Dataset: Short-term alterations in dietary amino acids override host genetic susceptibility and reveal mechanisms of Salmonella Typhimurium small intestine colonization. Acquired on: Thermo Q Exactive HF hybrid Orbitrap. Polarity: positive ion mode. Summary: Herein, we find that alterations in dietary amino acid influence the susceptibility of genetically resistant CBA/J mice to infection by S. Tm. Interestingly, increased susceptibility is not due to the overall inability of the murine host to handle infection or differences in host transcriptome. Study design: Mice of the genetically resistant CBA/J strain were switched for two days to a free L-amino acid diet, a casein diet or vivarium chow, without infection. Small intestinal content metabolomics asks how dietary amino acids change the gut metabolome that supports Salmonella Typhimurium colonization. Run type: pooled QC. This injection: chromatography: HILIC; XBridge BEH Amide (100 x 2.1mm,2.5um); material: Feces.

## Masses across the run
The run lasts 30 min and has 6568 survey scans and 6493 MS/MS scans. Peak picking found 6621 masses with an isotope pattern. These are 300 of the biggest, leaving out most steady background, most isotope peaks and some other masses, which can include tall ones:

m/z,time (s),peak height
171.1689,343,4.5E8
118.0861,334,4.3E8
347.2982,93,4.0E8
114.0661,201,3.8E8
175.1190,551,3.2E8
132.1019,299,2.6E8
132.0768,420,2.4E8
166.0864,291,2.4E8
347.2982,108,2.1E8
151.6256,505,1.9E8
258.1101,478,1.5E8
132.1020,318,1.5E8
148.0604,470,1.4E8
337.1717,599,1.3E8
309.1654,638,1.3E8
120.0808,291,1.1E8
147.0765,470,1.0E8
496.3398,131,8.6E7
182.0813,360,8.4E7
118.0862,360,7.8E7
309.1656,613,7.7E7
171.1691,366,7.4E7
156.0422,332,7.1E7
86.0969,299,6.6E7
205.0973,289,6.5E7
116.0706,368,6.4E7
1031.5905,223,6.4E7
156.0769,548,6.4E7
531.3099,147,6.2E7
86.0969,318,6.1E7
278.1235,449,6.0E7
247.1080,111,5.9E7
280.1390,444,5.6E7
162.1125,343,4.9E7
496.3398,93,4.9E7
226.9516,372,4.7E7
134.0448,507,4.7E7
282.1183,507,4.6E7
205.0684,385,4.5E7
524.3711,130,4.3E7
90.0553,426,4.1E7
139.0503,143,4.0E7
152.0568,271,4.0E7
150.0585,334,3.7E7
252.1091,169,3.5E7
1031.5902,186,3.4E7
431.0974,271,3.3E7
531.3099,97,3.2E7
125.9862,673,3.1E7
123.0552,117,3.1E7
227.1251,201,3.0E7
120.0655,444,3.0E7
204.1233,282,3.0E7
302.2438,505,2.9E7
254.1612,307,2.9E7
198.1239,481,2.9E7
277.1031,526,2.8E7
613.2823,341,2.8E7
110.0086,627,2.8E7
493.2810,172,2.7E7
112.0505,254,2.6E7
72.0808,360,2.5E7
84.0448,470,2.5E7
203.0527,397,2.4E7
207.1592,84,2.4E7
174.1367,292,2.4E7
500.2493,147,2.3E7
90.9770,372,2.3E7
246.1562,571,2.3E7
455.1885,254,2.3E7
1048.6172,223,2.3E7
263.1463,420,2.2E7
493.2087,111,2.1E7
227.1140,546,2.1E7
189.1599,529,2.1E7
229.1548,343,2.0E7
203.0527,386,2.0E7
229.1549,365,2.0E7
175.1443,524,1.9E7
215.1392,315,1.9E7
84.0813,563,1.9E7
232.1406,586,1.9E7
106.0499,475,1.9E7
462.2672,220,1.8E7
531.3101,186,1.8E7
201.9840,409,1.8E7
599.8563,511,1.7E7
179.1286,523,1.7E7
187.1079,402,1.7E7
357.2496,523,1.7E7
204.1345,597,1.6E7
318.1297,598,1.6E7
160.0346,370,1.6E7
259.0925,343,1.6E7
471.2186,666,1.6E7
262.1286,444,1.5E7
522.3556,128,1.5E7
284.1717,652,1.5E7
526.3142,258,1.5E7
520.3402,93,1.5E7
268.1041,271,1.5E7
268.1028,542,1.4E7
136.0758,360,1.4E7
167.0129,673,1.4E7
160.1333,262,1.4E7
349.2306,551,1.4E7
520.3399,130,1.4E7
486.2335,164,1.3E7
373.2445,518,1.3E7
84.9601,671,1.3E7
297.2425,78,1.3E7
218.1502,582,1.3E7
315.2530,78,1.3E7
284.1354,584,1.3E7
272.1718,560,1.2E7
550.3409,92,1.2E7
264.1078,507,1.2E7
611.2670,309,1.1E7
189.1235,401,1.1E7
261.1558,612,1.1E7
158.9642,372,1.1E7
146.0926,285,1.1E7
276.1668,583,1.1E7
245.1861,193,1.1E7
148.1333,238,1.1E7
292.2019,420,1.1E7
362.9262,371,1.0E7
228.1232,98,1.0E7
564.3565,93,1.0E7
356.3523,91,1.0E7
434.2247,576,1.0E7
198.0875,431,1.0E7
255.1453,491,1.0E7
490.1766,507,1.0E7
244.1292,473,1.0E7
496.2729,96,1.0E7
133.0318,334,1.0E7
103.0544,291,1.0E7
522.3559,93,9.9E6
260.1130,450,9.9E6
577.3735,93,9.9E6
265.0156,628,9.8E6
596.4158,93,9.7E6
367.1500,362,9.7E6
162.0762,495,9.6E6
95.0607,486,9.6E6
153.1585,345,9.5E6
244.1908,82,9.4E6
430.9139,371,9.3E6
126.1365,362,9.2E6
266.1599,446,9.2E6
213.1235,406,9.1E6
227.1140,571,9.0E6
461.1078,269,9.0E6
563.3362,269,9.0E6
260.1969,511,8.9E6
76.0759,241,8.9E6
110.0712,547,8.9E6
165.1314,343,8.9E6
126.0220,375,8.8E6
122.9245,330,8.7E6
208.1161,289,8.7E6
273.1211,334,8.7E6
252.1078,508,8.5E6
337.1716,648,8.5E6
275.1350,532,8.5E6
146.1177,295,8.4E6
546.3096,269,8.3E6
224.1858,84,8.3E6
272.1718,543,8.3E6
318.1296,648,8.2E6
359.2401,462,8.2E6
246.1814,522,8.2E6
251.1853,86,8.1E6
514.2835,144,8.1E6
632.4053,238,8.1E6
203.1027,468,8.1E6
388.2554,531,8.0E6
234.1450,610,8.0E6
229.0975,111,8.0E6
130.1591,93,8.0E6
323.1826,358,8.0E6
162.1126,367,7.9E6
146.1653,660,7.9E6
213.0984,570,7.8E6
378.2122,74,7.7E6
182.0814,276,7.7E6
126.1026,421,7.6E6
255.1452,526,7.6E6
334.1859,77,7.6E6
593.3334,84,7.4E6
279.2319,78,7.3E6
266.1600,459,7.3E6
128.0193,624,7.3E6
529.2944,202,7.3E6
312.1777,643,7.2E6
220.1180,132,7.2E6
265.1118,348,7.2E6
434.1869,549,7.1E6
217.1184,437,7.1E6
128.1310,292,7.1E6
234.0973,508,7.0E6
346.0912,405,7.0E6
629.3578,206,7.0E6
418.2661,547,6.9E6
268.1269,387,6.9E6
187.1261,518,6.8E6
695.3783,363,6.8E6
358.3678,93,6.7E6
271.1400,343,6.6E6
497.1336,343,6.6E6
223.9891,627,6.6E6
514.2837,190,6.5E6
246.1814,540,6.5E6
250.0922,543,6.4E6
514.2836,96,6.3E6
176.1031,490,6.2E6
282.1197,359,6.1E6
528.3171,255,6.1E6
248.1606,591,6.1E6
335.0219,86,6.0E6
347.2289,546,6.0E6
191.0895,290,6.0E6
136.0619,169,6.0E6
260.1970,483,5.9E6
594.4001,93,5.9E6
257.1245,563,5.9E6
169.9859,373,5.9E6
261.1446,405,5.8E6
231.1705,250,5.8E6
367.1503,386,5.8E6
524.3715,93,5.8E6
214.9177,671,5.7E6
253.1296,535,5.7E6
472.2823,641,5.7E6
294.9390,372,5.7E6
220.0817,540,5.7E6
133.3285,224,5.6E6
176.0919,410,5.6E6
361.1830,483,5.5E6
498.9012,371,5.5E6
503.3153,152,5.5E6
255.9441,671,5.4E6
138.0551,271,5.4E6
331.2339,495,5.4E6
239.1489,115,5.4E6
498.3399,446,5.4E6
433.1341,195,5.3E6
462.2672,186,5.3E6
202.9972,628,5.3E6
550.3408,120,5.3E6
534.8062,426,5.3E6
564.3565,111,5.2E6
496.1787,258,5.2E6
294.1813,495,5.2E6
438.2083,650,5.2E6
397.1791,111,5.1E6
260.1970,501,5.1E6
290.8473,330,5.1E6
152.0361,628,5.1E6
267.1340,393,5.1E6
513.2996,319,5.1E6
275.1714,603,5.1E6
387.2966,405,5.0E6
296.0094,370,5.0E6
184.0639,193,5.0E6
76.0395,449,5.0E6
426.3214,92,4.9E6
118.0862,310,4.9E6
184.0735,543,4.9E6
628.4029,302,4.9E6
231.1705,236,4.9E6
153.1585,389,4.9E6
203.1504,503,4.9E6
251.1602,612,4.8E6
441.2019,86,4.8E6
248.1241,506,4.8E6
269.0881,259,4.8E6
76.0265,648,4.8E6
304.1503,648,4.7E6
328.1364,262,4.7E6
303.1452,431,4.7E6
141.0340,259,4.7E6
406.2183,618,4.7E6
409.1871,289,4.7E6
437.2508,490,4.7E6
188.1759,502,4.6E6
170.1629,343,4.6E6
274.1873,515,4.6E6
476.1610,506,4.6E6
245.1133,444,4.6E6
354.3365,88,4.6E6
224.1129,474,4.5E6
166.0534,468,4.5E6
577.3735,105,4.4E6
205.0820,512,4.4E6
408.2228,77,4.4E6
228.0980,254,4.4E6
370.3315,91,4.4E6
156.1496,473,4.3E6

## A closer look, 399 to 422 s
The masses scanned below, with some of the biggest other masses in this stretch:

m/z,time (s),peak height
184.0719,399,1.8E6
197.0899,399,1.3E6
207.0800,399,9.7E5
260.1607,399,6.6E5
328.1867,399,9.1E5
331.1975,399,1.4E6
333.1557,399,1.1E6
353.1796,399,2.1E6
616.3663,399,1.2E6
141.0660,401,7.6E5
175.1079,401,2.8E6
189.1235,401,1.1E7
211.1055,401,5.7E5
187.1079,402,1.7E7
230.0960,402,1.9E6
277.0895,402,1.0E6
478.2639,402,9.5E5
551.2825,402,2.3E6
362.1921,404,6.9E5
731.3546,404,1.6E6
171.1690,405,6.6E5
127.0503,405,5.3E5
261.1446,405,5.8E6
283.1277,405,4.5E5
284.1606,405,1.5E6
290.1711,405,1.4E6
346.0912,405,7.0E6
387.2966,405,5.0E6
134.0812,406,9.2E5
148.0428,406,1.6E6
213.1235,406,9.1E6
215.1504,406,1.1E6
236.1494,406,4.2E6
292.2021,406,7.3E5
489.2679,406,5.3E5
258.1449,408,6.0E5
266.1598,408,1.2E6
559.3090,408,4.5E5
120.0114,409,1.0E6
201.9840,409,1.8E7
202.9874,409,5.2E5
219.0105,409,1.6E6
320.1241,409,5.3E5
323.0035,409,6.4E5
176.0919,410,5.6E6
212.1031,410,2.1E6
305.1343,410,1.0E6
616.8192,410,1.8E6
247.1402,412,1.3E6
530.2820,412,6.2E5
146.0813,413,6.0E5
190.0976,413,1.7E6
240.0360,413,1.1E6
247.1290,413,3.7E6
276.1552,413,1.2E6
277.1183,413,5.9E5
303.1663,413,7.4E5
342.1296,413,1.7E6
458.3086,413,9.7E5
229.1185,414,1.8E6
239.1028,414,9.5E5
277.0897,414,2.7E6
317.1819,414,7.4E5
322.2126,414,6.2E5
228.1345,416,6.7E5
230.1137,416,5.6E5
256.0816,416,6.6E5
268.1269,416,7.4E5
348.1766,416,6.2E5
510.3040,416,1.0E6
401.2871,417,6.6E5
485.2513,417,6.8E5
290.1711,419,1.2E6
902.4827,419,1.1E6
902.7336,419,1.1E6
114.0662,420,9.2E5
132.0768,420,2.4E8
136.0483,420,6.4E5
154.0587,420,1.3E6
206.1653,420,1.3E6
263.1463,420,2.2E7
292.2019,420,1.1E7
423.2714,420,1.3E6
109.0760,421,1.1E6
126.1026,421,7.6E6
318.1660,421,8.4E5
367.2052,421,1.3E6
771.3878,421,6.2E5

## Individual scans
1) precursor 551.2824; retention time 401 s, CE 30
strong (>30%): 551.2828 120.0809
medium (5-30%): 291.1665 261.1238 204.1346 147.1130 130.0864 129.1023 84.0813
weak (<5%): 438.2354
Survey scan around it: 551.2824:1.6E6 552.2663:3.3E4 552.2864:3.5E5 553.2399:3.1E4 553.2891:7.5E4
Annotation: Ion C25H39N6O8+, likely [M+H]+ of C25H38N6O8; structure open.
Chance of each structure for C25H38N6O8 [M+H]+: CC(=O)NC(C)C(=O)NC(Cc1ccccc1)C(=O)NC(CO)C(=O)NCC(=O)NC(CCCCN)C(=O)O (in silico) (0.21) | something else (0.79)
Fragment ions: 551.2828 C25H39N6O8+ (precursor) | 438.2354 C20H32N5O6+ | 291.1665 C11H23N4O5+ | 261.1238 C14H17N2O3+ | 204.1346 C8H18N3O3+ | 147.1130 C6H15N2O2+ | 130.0864 C6H12NO2+ | 129.1023 C6H13N2O+ | 120.0809 C8H10N+ | 84.0813 C5H10N+

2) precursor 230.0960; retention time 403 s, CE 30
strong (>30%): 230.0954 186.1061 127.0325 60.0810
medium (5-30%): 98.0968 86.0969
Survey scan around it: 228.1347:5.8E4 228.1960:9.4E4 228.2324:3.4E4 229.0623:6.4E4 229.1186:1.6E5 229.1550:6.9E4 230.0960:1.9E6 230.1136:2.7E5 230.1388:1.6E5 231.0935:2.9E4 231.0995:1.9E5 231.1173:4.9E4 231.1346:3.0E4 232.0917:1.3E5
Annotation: [M]+ of Ergothioneine (C9H16N3O2S); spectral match. C[N+](C)(C)C(Cc1c[nH]c(=S)[nH]1)C(=O)O. Belongs to Organic acids and derivatives / Carboxylic acids and derivatives.
Fragment ions: 230.0954 C9H16N3O2S+ (precursor) | 186.1061 C8H16N3S+ (CO2 lost) | 127.0325 C5H7N2S+ | 60.0810 C3H10N+ protonated trimethylamine

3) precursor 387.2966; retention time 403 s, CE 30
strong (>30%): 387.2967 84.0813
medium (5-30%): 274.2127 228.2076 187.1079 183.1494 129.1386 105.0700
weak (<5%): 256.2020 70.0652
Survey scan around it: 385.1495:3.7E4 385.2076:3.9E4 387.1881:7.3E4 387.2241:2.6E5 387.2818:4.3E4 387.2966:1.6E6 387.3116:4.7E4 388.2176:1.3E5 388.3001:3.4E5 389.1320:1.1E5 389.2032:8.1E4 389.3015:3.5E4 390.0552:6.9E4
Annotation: Ion C19H39N4O4+, likely [M+H]+ of C19H38N4O4; structure open. Class: Carboxylic acids and derivatives.
Fragment ions: 387.2967 C19H39N4O4+ (precursor) | 274.2127 C13H28N3O3+ | 256.2020 C13H26N3O2+ | 228.2076 C12H26N3O+ | 187.1079 C8H15N2O3+ | 183.1494 C10H19N2O+ | 129.1386 C7H17N2+ | 105.0700 C8H9+ | 84.0813 C5H10N+ | 70.0652 C4H8N+

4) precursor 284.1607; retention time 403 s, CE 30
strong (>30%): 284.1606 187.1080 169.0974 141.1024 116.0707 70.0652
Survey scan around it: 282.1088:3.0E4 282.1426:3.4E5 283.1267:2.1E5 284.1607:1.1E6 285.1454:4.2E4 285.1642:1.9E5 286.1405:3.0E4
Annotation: Likely Pro-Ala-Pro, CC(NC(=O)C1CCCN1)C(=O)N1CCCC1C(=O)O or a close isomer (C13H21N3O4, [M+H]+).
Fragment ions: 284.1606 C13H22N3O4+ (precursor) | 187.1080 C8H15N2O3+ (C5H7NO lost) | 169.0974 C8H13N2O2+ | 141.1024 C7H13N2O+ | 116.0707 C5H10NO2+ | 70.0652 C4H8N+

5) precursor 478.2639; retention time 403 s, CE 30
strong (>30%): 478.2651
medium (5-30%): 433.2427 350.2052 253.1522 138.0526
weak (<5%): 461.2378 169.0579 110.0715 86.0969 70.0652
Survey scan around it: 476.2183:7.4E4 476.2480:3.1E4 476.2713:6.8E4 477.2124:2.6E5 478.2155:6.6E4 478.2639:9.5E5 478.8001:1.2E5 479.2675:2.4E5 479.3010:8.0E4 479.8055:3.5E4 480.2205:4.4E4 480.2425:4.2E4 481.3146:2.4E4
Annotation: Ion C21H37N5NaO6+, likely [M+Na]+ of C21H37N5O6; structure open.
Fragment ions: 478.2651 C21H37N5NaO6+ (precursor) | 461.2378 C21H34N4NaO6+ (NH3 lost) | 433.2427 C20H34N4NaO5+ (CH3NO lost) | 350.2052 C16H29N3NaO4+ | 253.1522 C11H22N2NaO3+ | 169.0579 C5H10N2NaO3+ | 138.0526 C5H9NNaO2+ | 110.0715 C5H8N3+ | 86.0969 C5H12N+ | 70.0652 C4H8N+

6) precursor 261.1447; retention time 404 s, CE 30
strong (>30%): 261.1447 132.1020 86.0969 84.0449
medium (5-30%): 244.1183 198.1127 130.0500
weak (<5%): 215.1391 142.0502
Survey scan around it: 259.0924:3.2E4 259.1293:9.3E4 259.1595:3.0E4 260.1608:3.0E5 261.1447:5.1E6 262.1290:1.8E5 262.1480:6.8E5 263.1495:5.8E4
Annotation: Putatively gamma-Glutamylleucine (C11H20N2O5, [M+H]+): CC(C)CC(N=C(O)CCC(N)C(=O)O)C(=O)O Isomers are not excluded. Class: Carboxylic acids and derivatives.
Fragment ions: 261.1447 C11H21N2O5+ (precursor) | 244.1183 C11H18NO5+ (NH3 lost) | 198.1127 C10H16NO3+ (CH5NO2 lost) | 142.0502 C6H8NO3+ | 132.1020 C6H14NO2+ | 130.0500 C5H8NO3+ | 86.0969 C5H12N+ | 84.0449 C4H6NO+

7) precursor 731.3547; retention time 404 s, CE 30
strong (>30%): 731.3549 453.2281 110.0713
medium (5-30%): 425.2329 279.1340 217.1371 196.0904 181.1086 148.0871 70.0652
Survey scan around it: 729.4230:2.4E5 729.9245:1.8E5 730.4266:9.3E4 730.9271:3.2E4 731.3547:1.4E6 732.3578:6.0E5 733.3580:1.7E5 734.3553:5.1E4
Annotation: Ion C34H51N8O8S+, likely [M+H]+ of C34H50N8O8S; structure open.
Fragment ions: 731.3549 C34H51N8O8S+ (precursor) | 217.1371 C10H21N2OS+ | 196.0904 C9H14N3S+ | 181.1086 C8H13N4O+ | 148.0871 C8H10N3+ | 110.0713 C5H8N3+ | 70.0652 C4H8N+

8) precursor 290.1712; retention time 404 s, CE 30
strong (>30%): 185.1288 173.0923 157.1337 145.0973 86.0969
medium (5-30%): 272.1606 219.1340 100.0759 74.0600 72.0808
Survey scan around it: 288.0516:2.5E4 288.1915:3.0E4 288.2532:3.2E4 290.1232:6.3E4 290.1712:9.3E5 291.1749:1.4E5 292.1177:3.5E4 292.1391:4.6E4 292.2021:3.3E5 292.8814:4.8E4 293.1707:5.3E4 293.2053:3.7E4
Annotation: Ion C12H24N3O5+, likely [M+H]+ of C12H23N3O5; structure open. Class: Polypeptides.
Fragment ions: 272.1606 C12H22N3O4+ (H2O lost) | 219.1340 C9H19N2O4+ (C3H5NO lost) | 185.1288 C9H17N2O2+ | 173.0923 C7H13N2O3+ | 157.1337 C8H17N2O+ | 145.0973 C6H13N2O2+ | 100.0759 C5H10NO+ | 86.0969 C5H12N+ | 74.0600 C3H8NO+ | 72.0808 C4H10N+

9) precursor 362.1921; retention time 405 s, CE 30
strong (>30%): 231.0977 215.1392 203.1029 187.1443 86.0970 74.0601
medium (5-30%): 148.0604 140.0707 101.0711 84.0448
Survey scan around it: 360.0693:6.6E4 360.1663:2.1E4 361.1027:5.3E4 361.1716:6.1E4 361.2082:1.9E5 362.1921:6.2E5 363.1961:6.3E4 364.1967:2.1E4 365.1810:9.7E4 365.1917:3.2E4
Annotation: Ion C15H28N3O7+, likely [M+H]+ of C15H27N3O7; structure open. Class: Polypeptides.
Chance of each structure for C15H27N3O7 [M+H]+: Thr-Glu-Leu, CC(C)CC(NC(=O)C(CCC(=O)O)NC(=O)C(N)C(C)O)C(=O)O (0.25) | Thr-Glu-Ile, CCC(C)C(NC(=O)C(CCC(=O)O)NC(=O)C(N)C(C)O)C(=O)O (0.09) | something else (0.66)
Fragment ions: 231.0977 C9H15N2O5+ | 215.1392 C10H19N2O3+ | 203.1029 C8H15N2O4+ | 187.1443 C9H19N2O2+ | 148.0604 C5H10NO4+ | 140.0707 C7H10NO2+ | 101.0711 C4H9N2O+ | 86.0970 C5H12N+ | 84.0448 C4H6NO+ | 74.0601 C3H8NO+

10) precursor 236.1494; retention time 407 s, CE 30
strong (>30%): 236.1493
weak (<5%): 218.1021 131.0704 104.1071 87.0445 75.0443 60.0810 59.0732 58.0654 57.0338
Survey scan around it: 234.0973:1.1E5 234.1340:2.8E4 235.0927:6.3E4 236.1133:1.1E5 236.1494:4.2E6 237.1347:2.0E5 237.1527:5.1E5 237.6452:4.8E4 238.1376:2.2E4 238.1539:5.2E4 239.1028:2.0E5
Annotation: The ion is C10H22NO5+. Class: Carboxylic acids and derivatives.
Fragment ions: 236.1493 C10H22NO5+ (precursor) | 131.0704 C6H11O3+ | 104.1071 C5H14NO+ | 87.0445 C4H7O2+ | 75.0443 C3H7O2+ | 60.0810 C3H10N+ | 58.0654 C3H8N+ | 57.0338 C3H5O+

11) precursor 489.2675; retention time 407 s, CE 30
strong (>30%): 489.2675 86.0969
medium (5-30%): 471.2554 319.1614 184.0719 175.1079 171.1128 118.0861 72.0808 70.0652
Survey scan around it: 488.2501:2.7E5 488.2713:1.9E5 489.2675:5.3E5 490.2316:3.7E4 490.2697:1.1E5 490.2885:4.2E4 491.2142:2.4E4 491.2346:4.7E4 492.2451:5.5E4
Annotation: Small ions: 171.1128 C8H15N2O2+, 118.0861 C5H12NO2+, 86.0969 C5H12N+, 72.0808 C4H10N+, 70.0652 C4H8N+. Possible markers: 70.0652 (proline immonium). No confident formula. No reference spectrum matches.

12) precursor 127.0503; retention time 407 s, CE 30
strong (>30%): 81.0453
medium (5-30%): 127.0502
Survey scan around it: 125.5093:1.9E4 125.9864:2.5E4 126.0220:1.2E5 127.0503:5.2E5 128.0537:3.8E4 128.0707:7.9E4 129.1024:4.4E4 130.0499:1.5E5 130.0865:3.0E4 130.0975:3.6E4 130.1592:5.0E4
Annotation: Ion C5H7N2O2+, likely [M+H]+ of C5H6N2O2; structure open.
Chance of each structure for C5H6N2O2 [M+H]+: 4-imidazoleacetic acid, O=C(O)Cc1cnc[nH]1 (0.34) | 1-Imidazoleacetic acid, O=C(O)Cn1ccnc1 (0.15) | something else (0.51)
Fragment ions: 127.0502 C5H7N2O2+ (precursor) | 81.0453 C4H5N2+ (CH2O2 lost)

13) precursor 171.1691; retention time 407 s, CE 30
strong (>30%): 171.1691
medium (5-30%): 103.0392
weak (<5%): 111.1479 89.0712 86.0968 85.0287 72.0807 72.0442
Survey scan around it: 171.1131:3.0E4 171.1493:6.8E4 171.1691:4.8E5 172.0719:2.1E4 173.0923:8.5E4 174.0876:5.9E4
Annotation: Precursor loses C2H4O2 to 111.1479. No confident formula. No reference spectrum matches.

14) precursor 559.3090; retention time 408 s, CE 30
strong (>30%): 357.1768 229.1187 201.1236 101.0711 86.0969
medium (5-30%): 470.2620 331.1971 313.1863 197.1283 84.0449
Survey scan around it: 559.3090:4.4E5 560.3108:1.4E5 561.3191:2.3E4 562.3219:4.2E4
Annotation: Ion C24H43N6O9+, likely [M+H]+ of C24H42N6O9; structure open.
Chance of each structure for C24H42N6O9 [M+H]+: CC(C)CC(NC(=O)C(N)CC(=O)O)C(=O)NC(CCC(N)=O)C(=O)NC(CC(C)C)C(=O)NC(C)C(=O)O (in silico) (0.10) | something else (0.90)
Fragment ions: 470.2620 C21H36N5O7+ (C3H7NO2 lost) | 357.1768 C15H25N4O6+ | 331.1971 C14H27N4O5+ | 229.1187 C10H17N2O4+ | 201.1236 C9H17N2O3+ | 197.1283 C10H17N2O2+ | 101.0711 C4H9N2O+ | 86.0969 C5H12N+ | 84.0449 C4H6NO+

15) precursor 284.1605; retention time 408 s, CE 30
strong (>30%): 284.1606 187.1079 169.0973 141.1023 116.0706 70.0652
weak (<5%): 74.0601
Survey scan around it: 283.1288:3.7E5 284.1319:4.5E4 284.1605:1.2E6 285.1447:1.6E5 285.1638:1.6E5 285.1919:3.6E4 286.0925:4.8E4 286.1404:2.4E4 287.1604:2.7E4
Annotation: Likely Pro-Ala-Pro, CC(NC(=O)C1CCCN1)C(=O)N1CCCC1C(=O)O or a close isomer (C13H21N3O4, [M+H]+).
Fragment ions: 284.1606 C13H22N3O4+ (precursor) | 187.1079 C8H15N2O3+ (C5H7NO lost) | 169.0973 C8H13N2O2+ | 141.1023 C7H13N2O+ | 116.0706 C5H10NO2+ | 70.0652 C4H8N+

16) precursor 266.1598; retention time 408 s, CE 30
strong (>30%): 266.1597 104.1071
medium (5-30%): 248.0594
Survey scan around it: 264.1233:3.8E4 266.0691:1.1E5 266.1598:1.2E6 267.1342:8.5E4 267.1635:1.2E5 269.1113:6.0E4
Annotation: Best ion formula, uncertain: C11H24NO6+.
Fragment ions: 266.1597 C11H24NO6+ (precursor) | 104.1071 C5H14NO+

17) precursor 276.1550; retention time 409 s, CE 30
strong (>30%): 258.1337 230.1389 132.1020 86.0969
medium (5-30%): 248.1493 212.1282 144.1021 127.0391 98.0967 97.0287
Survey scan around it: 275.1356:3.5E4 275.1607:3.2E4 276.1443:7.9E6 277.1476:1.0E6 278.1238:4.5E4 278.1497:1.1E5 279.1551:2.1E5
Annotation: Small ions: 144.1021 C7H14NO2+, 132.1020 C6H14NO2+, 127.0391 C6H7O3+, 98.0967 C6H12N+, 97.0287 C5H5O2+, 86.0969 C5H12N+. Possible markers: 86.0969 (leucine or isoleucine immonium). No confident formula. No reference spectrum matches. The spectrum may be mixed.

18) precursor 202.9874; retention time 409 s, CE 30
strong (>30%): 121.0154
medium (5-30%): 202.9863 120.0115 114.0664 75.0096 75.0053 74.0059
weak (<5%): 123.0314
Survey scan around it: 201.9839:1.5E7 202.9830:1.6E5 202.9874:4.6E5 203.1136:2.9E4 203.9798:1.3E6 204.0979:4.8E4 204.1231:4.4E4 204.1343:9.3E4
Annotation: The ion is C3H8NO5S2+. What was isolated is the M+1 isotope of that ion.

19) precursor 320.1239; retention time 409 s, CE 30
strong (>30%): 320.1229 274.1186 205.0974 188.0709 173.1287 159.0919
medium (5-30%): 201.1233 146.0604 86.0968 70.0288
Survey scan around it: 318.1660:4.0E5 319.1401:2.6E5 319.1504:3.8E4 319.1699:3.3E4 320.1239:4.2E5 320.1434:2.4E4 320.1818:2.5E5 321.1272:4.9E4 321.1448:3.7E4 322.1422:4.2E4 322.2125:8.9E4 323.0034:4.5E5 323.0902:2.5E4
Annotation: Tentatively NC(CC(=O)NC(Cc1c[nH]c2ccccc12)C(=O)O)C(=O)O or a related isomer (C15H17N3O5, [M+H]+). Class: Carboxylic acids and derivatives.
Chance of each structure for C15H17N3O5 [M+H]+: NC(CC(=O)NC(Cc1c[nH]c2ccccc12)C(=O)O)C(=O)O (0.40) | aspartyltryptophan, NC(CC(=O)O)C(=O)NC(Cc1c[nH]c2ccccc12)C(=O)O (0.21) | something else (0.39)
Fragment ions: 320.1229 C15H18N3O5+ (precursor) | 274.1186 C14H16N3O3+ (CH2O2 lost) | 205.0974 C11H13N2O2+ | 188.0709 C11H10NO2+ | 159.0919 C10H11N2+ | 146.0604 C9H8NO+ | 86.0968 C5H12N+ | 70.0288 C3H4NO+

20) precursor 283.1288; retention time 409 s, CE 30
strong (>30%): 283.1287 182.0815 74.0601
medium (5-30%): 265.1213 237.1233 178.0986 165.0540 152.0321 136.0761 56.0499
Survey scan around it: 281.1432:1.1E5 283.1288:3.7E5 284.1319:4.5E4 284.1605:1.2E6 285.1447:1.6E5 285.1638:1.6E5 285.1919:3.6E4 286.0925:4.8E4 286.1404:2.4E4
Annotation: Likely Thr-Tyr, CC(O)C(N)C(=O)NC(Cc1ccc(O)cc1)C(=O)O or a close isomer (C13H18N2O5, [M+H]+).
Fragment ions: 283.1287 C13H19N2O5+ (precursor) | 237.1233 C12H17N2O3+ (CH2O2 lost) | 182.0815 C9H12NO3+ | 165.0540 C9H9O3+ | 136.0761 C8H10NO+ | 74.0601 C3H8NO+ | 56.0499 C3H6N+

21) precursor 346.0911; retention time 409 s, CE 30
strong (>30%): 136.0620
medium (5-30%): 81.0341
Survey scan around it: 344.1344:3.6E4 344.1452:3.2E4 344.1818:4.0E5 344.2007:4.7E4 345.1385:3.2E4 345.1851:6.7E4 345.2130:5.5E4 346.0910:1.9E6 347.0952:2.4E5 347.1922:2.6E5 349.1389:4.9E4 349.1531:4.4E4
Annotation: Tentatively COP(=O)(O)OC1CC(n2cnc3c(N)ncnc32)OC1CO or a related isomer (C11H16N5O6P, [M+H]+).
Chance of each structure for C11H16N5O6P [M+H]+: COP(=O)(O)OC1CC(n2cnc3c(N)ncnc32)OC1CO (0.41) | COP(=O)(O)OCC1OC(n2cnc3c(N)ncnc32)CC1O (0.06) | something else (0.53)
Fragment ions: 136.0620 C5H6N5+ | 81.0341 C5H5O+

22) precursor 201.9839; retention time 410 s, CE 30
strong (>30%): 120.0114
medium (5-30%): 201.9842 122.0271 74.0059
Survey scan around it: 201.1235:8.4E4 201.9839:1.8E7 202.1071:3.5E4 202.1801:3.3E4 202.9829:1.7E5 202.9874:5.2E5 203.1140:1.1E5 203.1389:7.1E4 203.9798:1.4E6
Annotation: [M+H]+ of Cysteine-S-sulfate (C3H7NO5S2); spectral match. NC(CSS(=O)(=O)O)C(=O)O.
Fragment ions: 201.9842 C3H8NO5S2+ (precursor) | 122.0271 C3H8NO2S+ (SO3 lost) | 120.0114 C3H6NO2S+ (H2O3S lost) | 74.0059 C2H4NS+

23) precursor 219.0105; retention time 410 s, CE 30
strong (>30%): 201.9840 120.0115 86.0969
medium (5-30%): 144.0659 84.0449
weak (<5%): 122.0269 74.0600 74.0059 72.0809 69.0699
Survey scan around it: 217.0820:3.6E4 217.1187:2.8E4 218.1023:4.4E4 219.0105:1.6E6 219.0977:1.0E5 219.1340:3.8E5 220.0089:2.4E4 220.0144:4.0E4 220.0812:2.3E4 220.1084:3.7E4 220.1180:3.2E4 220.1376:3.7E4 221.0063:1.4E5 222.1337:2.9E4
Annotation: Elutes with scan 22, and together they fit one molecule, C3H7NO5S2, as [M+H]+ there and [M+NH4]+ here. So this ion is probably C3H11N2O5S2+.

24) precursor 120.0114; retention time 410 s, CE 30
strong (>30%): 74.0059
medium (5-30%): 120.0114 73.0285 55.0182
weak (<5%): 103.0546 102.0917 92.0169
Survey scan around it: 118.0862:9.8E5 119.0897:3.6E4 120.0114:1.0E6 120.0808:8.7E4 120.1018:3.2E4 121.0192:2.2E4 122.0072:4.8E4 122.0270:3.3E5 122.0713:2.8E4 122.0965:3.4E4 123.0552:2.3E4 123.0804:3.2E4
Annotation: Comes out with scan 22, which has this ion among its fragments, so it may be a piece formed before the scan. Without that clue: The ion is C3H6NO2S+. Class: Carboxylic acids and derivatives. May be an in-source fragment.
Fragment ions: 120.0114 C3H6NO2S+ (precursor) | 92.0169 C2H6NOS+ (CO lost) | 74.0059 C2H4NS+ (CH2O2 lost) | 73.0285 C3H5O2+ (HNS lost) | 55.0182 C3H3O+ (H3NOS lost)

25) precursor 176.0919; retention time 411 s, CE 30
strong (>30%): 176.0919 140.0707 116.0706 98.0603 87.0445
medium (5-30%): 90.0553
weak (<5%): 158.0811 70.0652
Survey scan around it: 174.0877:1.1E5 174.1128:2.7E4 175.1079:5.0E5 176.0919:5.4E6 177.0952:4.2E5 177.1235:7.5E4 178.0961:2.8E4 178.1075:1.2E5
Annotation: Likely Spermidic acid, O=C(O)CCCNCCC(=O)O (C7H13NO4, [M+H]+). Class: Carboxylic acids and derivatives.
Chance of each structure for C7H13NO4 [M+H]+: Spermidic acid, O=C(O)CCCNCCC(=O)O (0.71) | something else (0.29)
Fragment ions: 176.0919 C7H14NO4+ (precursor) | 140.0707 C7H10NO2+ (2 H2O lost) | 116.0706 C5H10NO2+ (C2H4O2 lost) | 98.0603 C5H8NO+ (C2H6O3 lost) | 90.0553 C3H8NO2+ (C4H6O2 lost) | 87.0445 C4H7O2+ (piece *CCCC(=O)O)

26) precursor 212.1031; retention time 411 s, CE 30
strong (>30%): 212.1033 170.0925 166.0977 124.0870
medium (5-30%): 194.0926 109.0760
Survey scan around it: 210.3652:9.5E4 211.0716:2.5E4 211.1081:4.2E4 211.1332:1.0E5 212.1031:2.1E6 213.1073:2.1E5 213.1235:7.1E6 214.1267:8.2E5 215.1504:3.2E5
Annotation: Tentative: N-Acetyl-3-methylhistidine (C9H13N3O3, [M+H]+), CC(=O)NC(Cc1cncn1C)C(=O)O, or a close isomer.
Fragment ions: 212.1033 C9H14N3O3+ (precursor) | 194.0926 C9H12N3O2+ (H2O lost) | 170.0925 C7H12N3O2+ (C2H2O lost) | 166.0977 C8H12N3O+ (CH2O2 lost) | 124.0870 C6H10N3+ (C3H4O3 lost) | 109.0760 C6H9N2+

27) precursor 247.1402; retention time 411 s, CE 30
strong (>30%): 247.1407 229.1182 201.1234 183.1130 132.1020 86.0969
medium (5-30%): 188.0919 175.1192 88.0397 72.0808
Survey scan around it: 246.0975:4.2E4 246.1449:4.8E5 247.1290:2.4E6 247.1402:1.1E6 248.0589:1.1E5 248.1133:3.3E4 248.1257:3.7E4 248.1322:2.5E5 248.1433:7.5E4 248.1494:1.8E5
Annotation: Ion C9H19N4O4+, likely [M+H]+ of C9H18N4O4; structure open. Class: Carboxylic acids and derivatives. The spectrum may be mixed.
Fragment ions: 247.1407 C9H19N4O4+ (precursor) | 188.0919 C8H14NO4+ (CH5N3 lost) | 175.1192 C6H15N4O2+ (C3H4O2 lost) | 132.1020 C6H14NO2+ | 88.0397 C3H6NO2+ | 86.0969 C5H12N+ | 72.0808 C4H10N+

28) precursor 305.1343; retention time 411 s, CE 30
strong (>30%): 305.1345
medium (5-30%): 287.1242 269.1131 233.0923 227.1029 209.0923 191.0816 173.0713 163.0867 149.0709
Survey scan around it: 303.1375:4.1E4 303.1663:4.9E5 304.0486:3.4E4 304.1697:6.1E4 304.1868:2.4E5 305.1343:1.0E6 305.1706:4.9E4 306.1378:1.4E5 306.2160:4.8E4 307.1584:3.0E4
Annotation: Likely Deoxyfructosazine, OCC(O)C(O)Cc1cnc(C(O)C(O)C(O)CO)cn1 or a close isomer (C12H20N2O7, [M+H]+). Class: Diazines.
Chance of each structure for C12H20N2O7 [M+H]+: Deoxyfructosazine, OCC(O)C(O)Cc1cnc(C(O)C(O)C(O)CO)cn1 (0.11) | OCC(O)C(O)Cc1cncc(C(O)C(O)C(O)CO)n1 (0.11) | something else (0.78)
Fragment ions: 305.1345 C12H21N2O7+ (precursor) | 287.1242 C12H19N2O6+ (H2O lost) | 269.1131 C12H17N2O5+ (2 H2O lost) | 233.0923 C12H13N2O3+ | 227.1029 C10H15N2O4+ (C2H6O3 lost) | 209.0923 C10H13N2O3+ | 191.0816 C10H11N2O2+ | 173.0713 C10H9N2O+ | 163.0867 C9H11N2O+ | 149.0709 C8H9N2O+

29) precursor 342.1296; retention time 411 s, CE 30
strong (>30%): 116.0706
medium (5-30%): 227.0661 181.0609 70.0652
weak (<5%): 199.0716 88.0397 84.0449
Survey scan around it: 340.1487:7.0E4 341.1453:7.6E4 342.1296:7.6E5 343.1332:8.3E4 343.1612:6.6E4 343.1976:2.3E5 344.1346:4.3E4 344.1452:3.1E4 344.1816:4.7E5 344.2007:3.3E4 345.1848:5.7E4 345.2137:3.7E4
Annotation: Ion C14H20N3O7+, likely [M+H]+ of C14H19N3O7; structure open.
Chance of each structure: O=C(O)CC(NC(=O)C1CCC(=O)N1)C(=O)N1CCCC1C(=O)O as [M+H]+ (in silico) (0.21) | Glu-Asp-Pro, NC(CCC(=O)O)C(=O)NC(CC(=O)O)C(=O)N1CCCC1C(=O)O as [M+H-H2O]+ (0.03) | something else (0.76)
Fragment ions: 227.0661 C9H11N2O5+ | 181.0609 C8H9N2O3+ | 116.0706 C5H10NO2+ | 88.0397 C3H6NO2+ | 84.0449 C4H6NO+ | 70.0652 C4H8N+

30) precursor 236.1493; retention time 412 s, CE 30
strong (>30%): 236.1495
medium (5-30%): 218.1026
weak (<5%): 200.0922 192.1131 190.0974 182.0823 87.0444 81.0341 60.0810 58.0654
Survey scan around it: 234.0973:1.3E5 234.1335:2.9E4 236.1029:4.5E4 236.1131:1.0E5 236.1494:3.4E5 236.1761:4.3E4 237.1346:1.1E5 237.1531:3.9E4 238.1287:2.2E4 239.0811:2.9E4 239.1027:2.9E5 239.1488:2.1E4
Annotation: Ion C10H22NO5+, likely [M]+ of C10H22NO5; structure open. This scan alone may not settle the call.
Fragment ions: 236.1495 C10H22NO5+ (precursor) | 87.0444 C4H7O2+ | 81.0341 C5H5O+ | 60.0810 C3H10N+ | 58.0654 C3H8N+

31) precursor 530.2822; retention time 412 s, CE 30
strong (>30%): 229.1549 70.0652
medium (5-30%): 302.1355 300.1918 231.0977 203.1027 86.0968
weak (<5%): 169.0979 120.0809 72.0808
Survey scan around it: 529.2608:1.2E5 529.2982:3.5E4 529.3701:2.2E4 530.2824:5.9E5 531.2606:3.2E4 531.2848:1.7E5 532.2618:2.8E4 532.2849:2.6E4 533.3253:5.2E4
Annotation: Ion C23H40N5O9+, likely [M+H]+ of C23H39N5O9; structure open. Class: Polypeptides.
Fragment ions: 302.1355 C12H20N3O6+ | 300.1918 C14H26N3O4+ | 231.0977 C9H15N2O5+ | 229.1549 C11H21N2O3+ | 203.1027 C8H15N2O4+ | 86.0968 C5H12N+ | 70.0652 C4H8N+

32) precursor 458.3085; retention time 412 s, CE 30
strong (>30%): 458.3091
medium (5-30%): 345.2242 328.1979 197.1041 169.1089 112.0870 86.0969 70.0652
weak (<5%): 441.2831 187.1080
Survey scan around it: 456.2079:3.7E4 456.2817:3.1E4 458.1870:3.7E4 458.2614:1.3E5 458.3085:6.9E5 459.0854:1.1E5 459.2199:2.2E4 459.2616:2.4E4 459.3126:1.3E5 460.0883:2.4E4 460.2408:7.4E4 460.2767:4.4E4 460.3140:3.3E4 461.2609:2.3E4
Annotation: Ion C20H40N7O5+, likely [M+H]+ of C20H39N7O5; structure open.
Fragment ions: 458.3091 C20H40N7O5+ (precursor) | 441.2831 C20H37N6O5+ (NH3 lost) | 345.2242 C14H29N6O4+ | 328.1979 C14H26N5O4+ | 197.1041 C8H13N4O2+ | 187.1080 C8H15N2O3+ | 169.1089 C7H13N4O+ | 112.0870 C5H10N3+ | 86.0969 C5H12N+ | 70.0652 C4H8N+

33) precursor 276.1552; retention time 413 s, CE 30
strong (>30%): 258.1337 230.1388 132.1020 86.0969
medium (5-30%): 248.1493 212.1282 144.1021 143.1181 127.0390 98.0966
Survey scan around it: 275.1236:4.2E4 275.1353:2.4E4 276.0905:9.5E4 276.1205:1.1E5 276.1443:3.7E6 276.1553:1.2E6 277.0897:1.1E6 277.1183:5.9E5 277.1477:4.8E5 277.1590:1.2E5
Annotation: The ion is C11H22N3O5+. This scan alone may not settle the call. The spectrum may be mixed.

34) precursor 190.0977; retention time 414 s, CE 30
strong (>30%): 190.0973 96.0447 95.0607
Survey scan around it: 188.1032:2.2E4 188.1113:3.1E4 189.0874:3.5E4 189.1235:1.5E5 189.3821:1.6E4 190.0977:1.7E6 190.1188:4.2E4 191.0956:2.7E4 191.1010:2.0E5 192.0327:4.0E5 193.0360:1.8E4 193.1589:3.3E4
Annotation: The ion is C10H12N3O+.
Fragment ions: 190.0973 C10H12N3O+ (precursor) | 96.0447 C5H6NO+ (C5H6N2 lost) | 95.0607 C5H7N2+ (C5H5NO lost)

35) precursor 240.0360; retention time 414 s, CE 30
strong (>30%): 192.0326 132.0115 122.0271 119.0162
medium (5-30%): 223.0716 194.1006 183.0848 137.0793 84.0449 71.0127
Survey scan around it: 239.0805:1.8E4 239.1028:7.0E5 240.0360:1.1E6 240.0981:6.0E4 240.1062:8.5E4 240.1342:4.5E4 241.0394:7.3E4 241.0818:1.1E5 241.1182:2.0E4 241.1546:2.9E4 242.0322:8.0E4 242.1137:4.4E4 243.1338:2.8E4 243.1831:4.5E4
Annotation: Ion C7H14NO4S2+, likely [M+H]+ of C7H13NO4S2; structure open. Class: Carboxylic acids and derivatives.
Chance of each structure for C7H13NO4S2 [M+H]+: CSC(CC(=O)O)SCC(N)C(=O)O (in silico) (0.21) | something else (0.79)
Fragment ions: 192.0326 C6H10NO4S+ (CH4S lost) | 132.0115 C4H6NO2S+ | 122.0271 C3H8NO2S+ | 119.0162 C4H7O2S+ | 84.0449 C4H6NO+ | 71.0127 C3H3O2+

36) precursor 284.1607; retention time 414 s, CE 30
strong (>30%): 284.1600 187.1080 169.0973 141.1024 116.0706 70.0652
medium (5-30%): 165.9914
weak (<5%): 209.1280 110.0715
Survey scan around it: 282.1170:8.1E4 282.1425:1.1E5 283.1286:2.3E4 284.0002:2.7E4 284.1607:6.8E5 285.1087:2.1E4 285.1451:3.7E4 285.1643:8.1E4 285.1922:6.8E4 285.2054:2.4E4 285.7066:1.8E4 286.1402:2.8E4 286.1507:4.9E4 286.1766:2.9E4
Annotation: Likely Pro-Ala-Pro, CC(NC(=O)C1CCCN1)C(=O)N1CCCC1C(=O)O or a close isomer (C13H21N3O4, [M+H]+).
Fragment ions: 284.1600 C13H22N3O4+ (precursor) | 187.1080 C8H15N2O3+ (C5H7NO lost) | 169.0973 C8H13N2O2+ | 141.1024 C7H13N2O+ | 116.0706 C5H10NO2+ | 110.0715 C5H8N3+ | 70.0652 C4H8N+

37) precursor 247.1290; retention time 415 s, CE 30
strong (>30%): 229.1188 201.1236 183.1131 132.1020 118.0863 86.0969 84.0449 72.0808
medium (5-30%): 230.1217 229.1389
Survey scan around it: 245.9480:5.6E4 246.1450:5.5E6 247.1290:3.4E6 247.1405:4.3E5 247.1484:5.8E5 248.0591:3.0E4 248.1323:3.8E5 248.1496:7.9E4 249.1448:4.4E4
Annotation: The ion is C10H19N2O5+. Class: Carboxylic acids and derivatives.
Fragment ions: 229.1188 C10H17N2O4+ (H2O lost) | 201.1236 C9H17N2O3+ (CH2O2 lost) | 183.1131 C9H15N2O2+ (CH2O2 + H2O lost) | 132.1020 C6H14NO2+ | 118.0863 C5H12NO2+ | 86.0969 C5H12N+ | 84.0449 C4H6NO+ | 72.0808 C4H10N+

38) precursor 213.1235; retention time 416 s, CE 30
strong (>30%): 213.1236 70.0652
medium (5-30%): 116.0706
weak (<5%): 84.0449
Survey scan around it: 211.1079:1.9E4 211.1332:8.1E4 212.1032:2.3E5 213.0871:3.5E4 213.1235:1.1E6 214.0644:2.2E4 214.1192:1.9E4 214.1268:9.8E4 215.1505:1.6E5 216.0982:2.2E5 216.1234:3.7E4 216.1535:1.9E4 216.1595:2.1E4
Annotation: Tentatively Pro-Pro, O=C(O)C1CCCN1C(=O)C1CCCN1 or a related isomer (C10H16N2O3, [M+H]+). Class: Carboxylic acids and derivatives.
Fragment ions: 213.1236 C10H17N2O3+ (precursor) | 116.0706 C5H10NO2+ (C5H7NO lost) | 70.0652 C4H8N+

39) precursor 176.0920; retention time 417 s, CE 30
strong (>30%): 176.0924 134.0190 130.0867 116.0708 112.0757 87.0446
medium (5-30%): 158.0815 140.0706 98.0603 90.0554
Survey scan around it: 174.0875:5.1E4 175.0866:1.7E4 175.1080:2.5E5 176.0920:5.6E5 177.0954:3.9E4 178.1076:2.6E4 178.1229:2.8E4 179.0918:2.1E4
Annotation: Tentatively 4-(1-carboxyethylamino)butanoic acid, CC(NCCCC(=O)O)C(=O)O or a related isomer (C7H13NO4, [M+H]+).
Chance of each structure for C7H13NO4 [M+H]+: 4-(1-carboxyethylamino)butanoic acid, CC(NCCCC(=O)O)C(=O)O (0.48) | Spermidic acid, O=C(O)CCCNCCC(=O)O (0.07) | CC(CC(=O)O)NC(C)C(=O)O (0.03) | something else (0.42)
Fragment ions: 176.0924 C7H14NO4+ (precursor) | 158.0815 C7H12NO3+ (H2O lost) | 140.0706 C7H10NO2+ (2 H2O lost) | 130.0867 C6H12NO2+ (CH2O2 lost) | 116.0708 C5H10NO2+ (C2H4O2 lost) | 112.0757 C6H10NO+ (CH2O2 + H2O lost) | 98.0603 C5H8NO+ (C2H6O3 lost) | 90.0554 C3H8NO2+ (C4H6O2 lost) | 87.0446 C4H7O2+ (C3H7NO2 lost)

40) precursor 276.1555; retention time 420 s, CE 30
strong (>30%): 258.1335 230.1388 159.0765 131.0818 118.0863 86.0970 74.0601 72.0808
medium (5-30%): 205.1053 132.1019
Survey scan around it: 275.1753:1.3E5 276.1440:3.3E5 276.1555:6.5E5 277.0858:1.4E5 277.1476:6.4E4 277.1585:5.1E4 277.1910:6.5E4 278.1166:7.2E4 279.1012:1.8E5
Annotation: Ion C11H22N3O5+, likely [M+H]+ of C11H21N3O5; structure open. This scan alone may not settle the call.
Fragment ions: 159.0765 C6H11N2O3+ | 132.1019 C6H14NO2+ | 131.0818 C5H11N2O2+ | 118.0863 C5H12NO2+ | 86.0970 C5H12N+ | 74.0601 C3H8NO+ | 72.0808 C4H10N+

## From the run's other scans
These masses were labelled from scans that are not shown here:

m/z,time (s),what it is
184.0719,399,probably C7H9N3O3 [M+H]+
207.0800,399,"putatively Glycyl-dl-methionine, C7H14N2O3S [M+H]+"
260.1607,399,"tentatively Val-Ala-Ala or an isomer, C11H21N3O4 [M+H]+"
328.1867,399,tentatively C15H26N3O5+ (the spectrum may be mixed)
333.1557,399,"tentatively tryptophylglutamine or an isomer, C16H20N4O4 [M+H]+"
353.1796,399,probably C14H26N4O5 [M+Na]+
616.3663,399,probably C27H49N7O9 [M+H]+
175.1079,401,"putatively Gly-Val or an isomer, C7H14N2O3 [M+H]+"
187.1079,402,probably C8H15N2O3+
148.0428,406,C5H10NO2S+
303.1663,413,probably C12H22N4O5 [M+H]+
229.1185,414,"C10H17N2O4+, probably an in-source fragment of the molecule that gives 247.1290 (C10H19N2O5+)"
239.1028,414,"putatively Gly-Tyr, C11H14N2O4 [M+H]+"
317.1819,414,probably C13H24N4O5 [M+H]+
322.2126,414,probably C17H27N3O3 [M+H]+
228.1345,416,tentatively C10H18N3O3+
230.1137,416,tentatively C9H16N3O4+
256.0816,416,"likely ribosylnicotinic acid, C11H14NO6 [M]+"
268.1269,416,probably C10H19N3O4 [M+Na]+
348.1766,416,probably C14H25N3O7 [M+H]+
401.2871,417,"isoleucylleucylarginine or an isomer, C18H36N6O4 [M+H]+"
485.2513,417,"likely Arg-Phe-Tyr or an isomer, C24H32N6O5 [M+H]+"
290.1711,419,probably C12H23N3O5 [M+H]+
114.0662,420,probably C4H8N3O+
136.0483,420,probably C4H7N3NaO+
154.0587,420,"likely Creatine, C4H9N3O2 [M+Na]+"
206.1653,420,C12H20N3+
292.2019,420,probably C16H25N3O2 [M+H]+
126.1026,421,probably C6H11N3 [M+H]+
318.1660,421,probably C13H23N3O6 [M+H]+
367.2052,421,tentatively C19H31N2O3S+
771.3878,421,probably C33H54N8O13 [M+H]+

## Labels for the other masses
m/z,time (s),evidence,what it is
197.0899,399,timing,probably [M+Na]+ of the molecule that gives 175.1079 (putatively Gly-Val or an isomer)
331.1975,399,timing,probably [M+H]+ of the molecule that gives 353.1796 (C14H26N4O5)
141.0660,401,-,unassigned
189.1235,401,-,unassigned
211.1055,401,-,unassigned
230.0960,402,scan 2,"putatively Ergothioneine, C9H16N3O2S [M]+"
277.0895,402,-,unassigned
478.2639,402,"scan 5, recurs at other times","probably C21H37N5O6 [M+Na]+ (perhaps background, or a peak's tail)"
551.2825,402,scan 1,probably C25H38N6O8 [M+H]+
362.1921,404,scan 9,probably C15H27N3O7 [M+H]+
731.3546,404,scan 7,probably C34H50N8O8S [M+H]+
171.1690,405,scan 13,unassigned
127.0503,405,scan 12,probably C5H6N2O2 [M+H]+
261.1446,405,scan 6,"putatively gamma-Glutamylleucine or an isomer, C11H20N2O5 [M+H]+"
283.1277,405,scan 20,"likely Thr-Tyr or an isomer, C13H18N2O5 [M+H]+"
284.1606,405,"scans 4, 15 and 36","likely Pro-Ala-Pro or an isomer, C13H21N3O4 [M+H]+"
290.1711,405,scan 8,probably C12H23N3O5 [M+H]+
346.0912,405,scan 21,"tentatively COP(=O)(O)OC1CC(n2cnc3c(N)ncnc32)OC1CO or an isomer, C11H16N5O6P [M+H]+"
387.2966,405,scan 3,probably C19H38N4O4 [M+H]+
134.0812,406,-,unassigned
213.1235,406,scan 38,"tentatively Pro-Pro or an isomer, C10H16N2O3 [M+H]+"
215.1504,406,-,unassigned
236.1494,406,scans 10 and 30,probably C10H22NO5 [M]+
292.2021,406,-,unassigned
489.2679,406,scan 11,unassigned
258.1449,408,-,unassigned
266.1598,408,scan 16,tentatively C11H24NO6+
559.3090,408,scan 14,probably C24H42N6O9 [M+H]+
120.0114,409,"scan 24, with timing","C3H6NO2S+, probably an in-source fragment of the molecule that gives 201.9840 (putatively Cysteine-S-sulfate)"
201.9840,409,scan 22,"putatively Cysteine-S-sulfate, C3H7NO5S2 [M+H]+"
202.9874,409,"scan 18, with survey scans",probably an isotope peak of 201.9840
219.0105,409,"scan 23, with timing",probably [M+NH4]+ of the molecule that gives 201.9840 (putatively Cysteine-S-sulfate)
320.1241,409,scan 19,"tentatively NC(CC(=O)NC(Cc1c[nH]c2ccccc12)C(=O)O)C(=O)O or an isomer, C15H17N3O5 [M+H]+"
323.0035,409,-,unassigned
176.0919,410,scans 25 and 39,"likely Spermidic acid, C7H13NO4 [M+H]+"
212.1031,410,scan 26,"tentatively N-Acetyl-3-methylhistidine or an isomer, C9H13N3O3 [M+H]+"
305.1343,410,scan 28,"likely Deoxyfructosazine or an isomer, C12H20N2O7 [M+H]+"
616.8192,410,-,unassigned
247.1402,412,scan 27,probably C9H18N4O4 [M+H]+ (the spectrum may be mixed)
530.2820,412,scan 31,probably C23H39N5O9 [M+H]+
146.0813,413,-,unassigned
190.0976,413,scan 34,C10H12N3O+
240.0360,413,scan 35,probably C7H13NO4S2 [M+H]+
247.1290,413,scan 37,C10H19N2O5+
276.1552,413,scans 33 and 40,probably C11H21N3O5 [M+H]+
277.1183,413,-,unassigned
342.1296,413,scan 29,probably C14H19N3O7 [M+H]+
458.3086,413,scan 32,probably C20H39N7O5 [M+H]+
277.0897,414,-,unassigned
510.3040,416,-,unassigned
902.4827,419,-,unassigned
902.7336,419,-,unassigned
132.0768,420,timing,probably [M+H]+ of the molecule that gives 154.0587 (likely Creatine)
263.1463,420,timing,probably [2M+H]+ of the molecule that gives 154.0587 (likely Creatine)
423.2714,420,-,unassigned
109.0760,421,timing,probably [M+H-NH3]+ of the molecule that gives 126.1026 (C6H11N3)

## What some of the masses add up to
- At 399 s, 2 masses probably come from one molecule, C14H26N4O5: 353.1796 [M+Na]+ and 331.1975 [M+H]+.
- At 401 s, 2 masses probably come from one molecule, putatively Gly-Val or an isomer (C7H14N2O3): 175.1079 [M+H]+ and 197.0899 [M+Na]+.
- At 409 s, 3 masses probably come from one molecule, putatively Cysteine-S-sulfate (C3H7NO5S2): 201.9840 [M+H]+, 219.0105 [M+NH4]+ and 120.0114 fragment.
- At 420 s, 3 masses probably come from one molecule, likely Creatine (C4H9N3O2): 154.0587 [M+Na]+, 132.0768 [M+H]+ and 263.1463 [2M+H]+.
- At 421 s, 2 masses probably come from one molecule, C6H11N3: 126.1026 [M+H]+ and 109.0760 [M+H-NH3]+.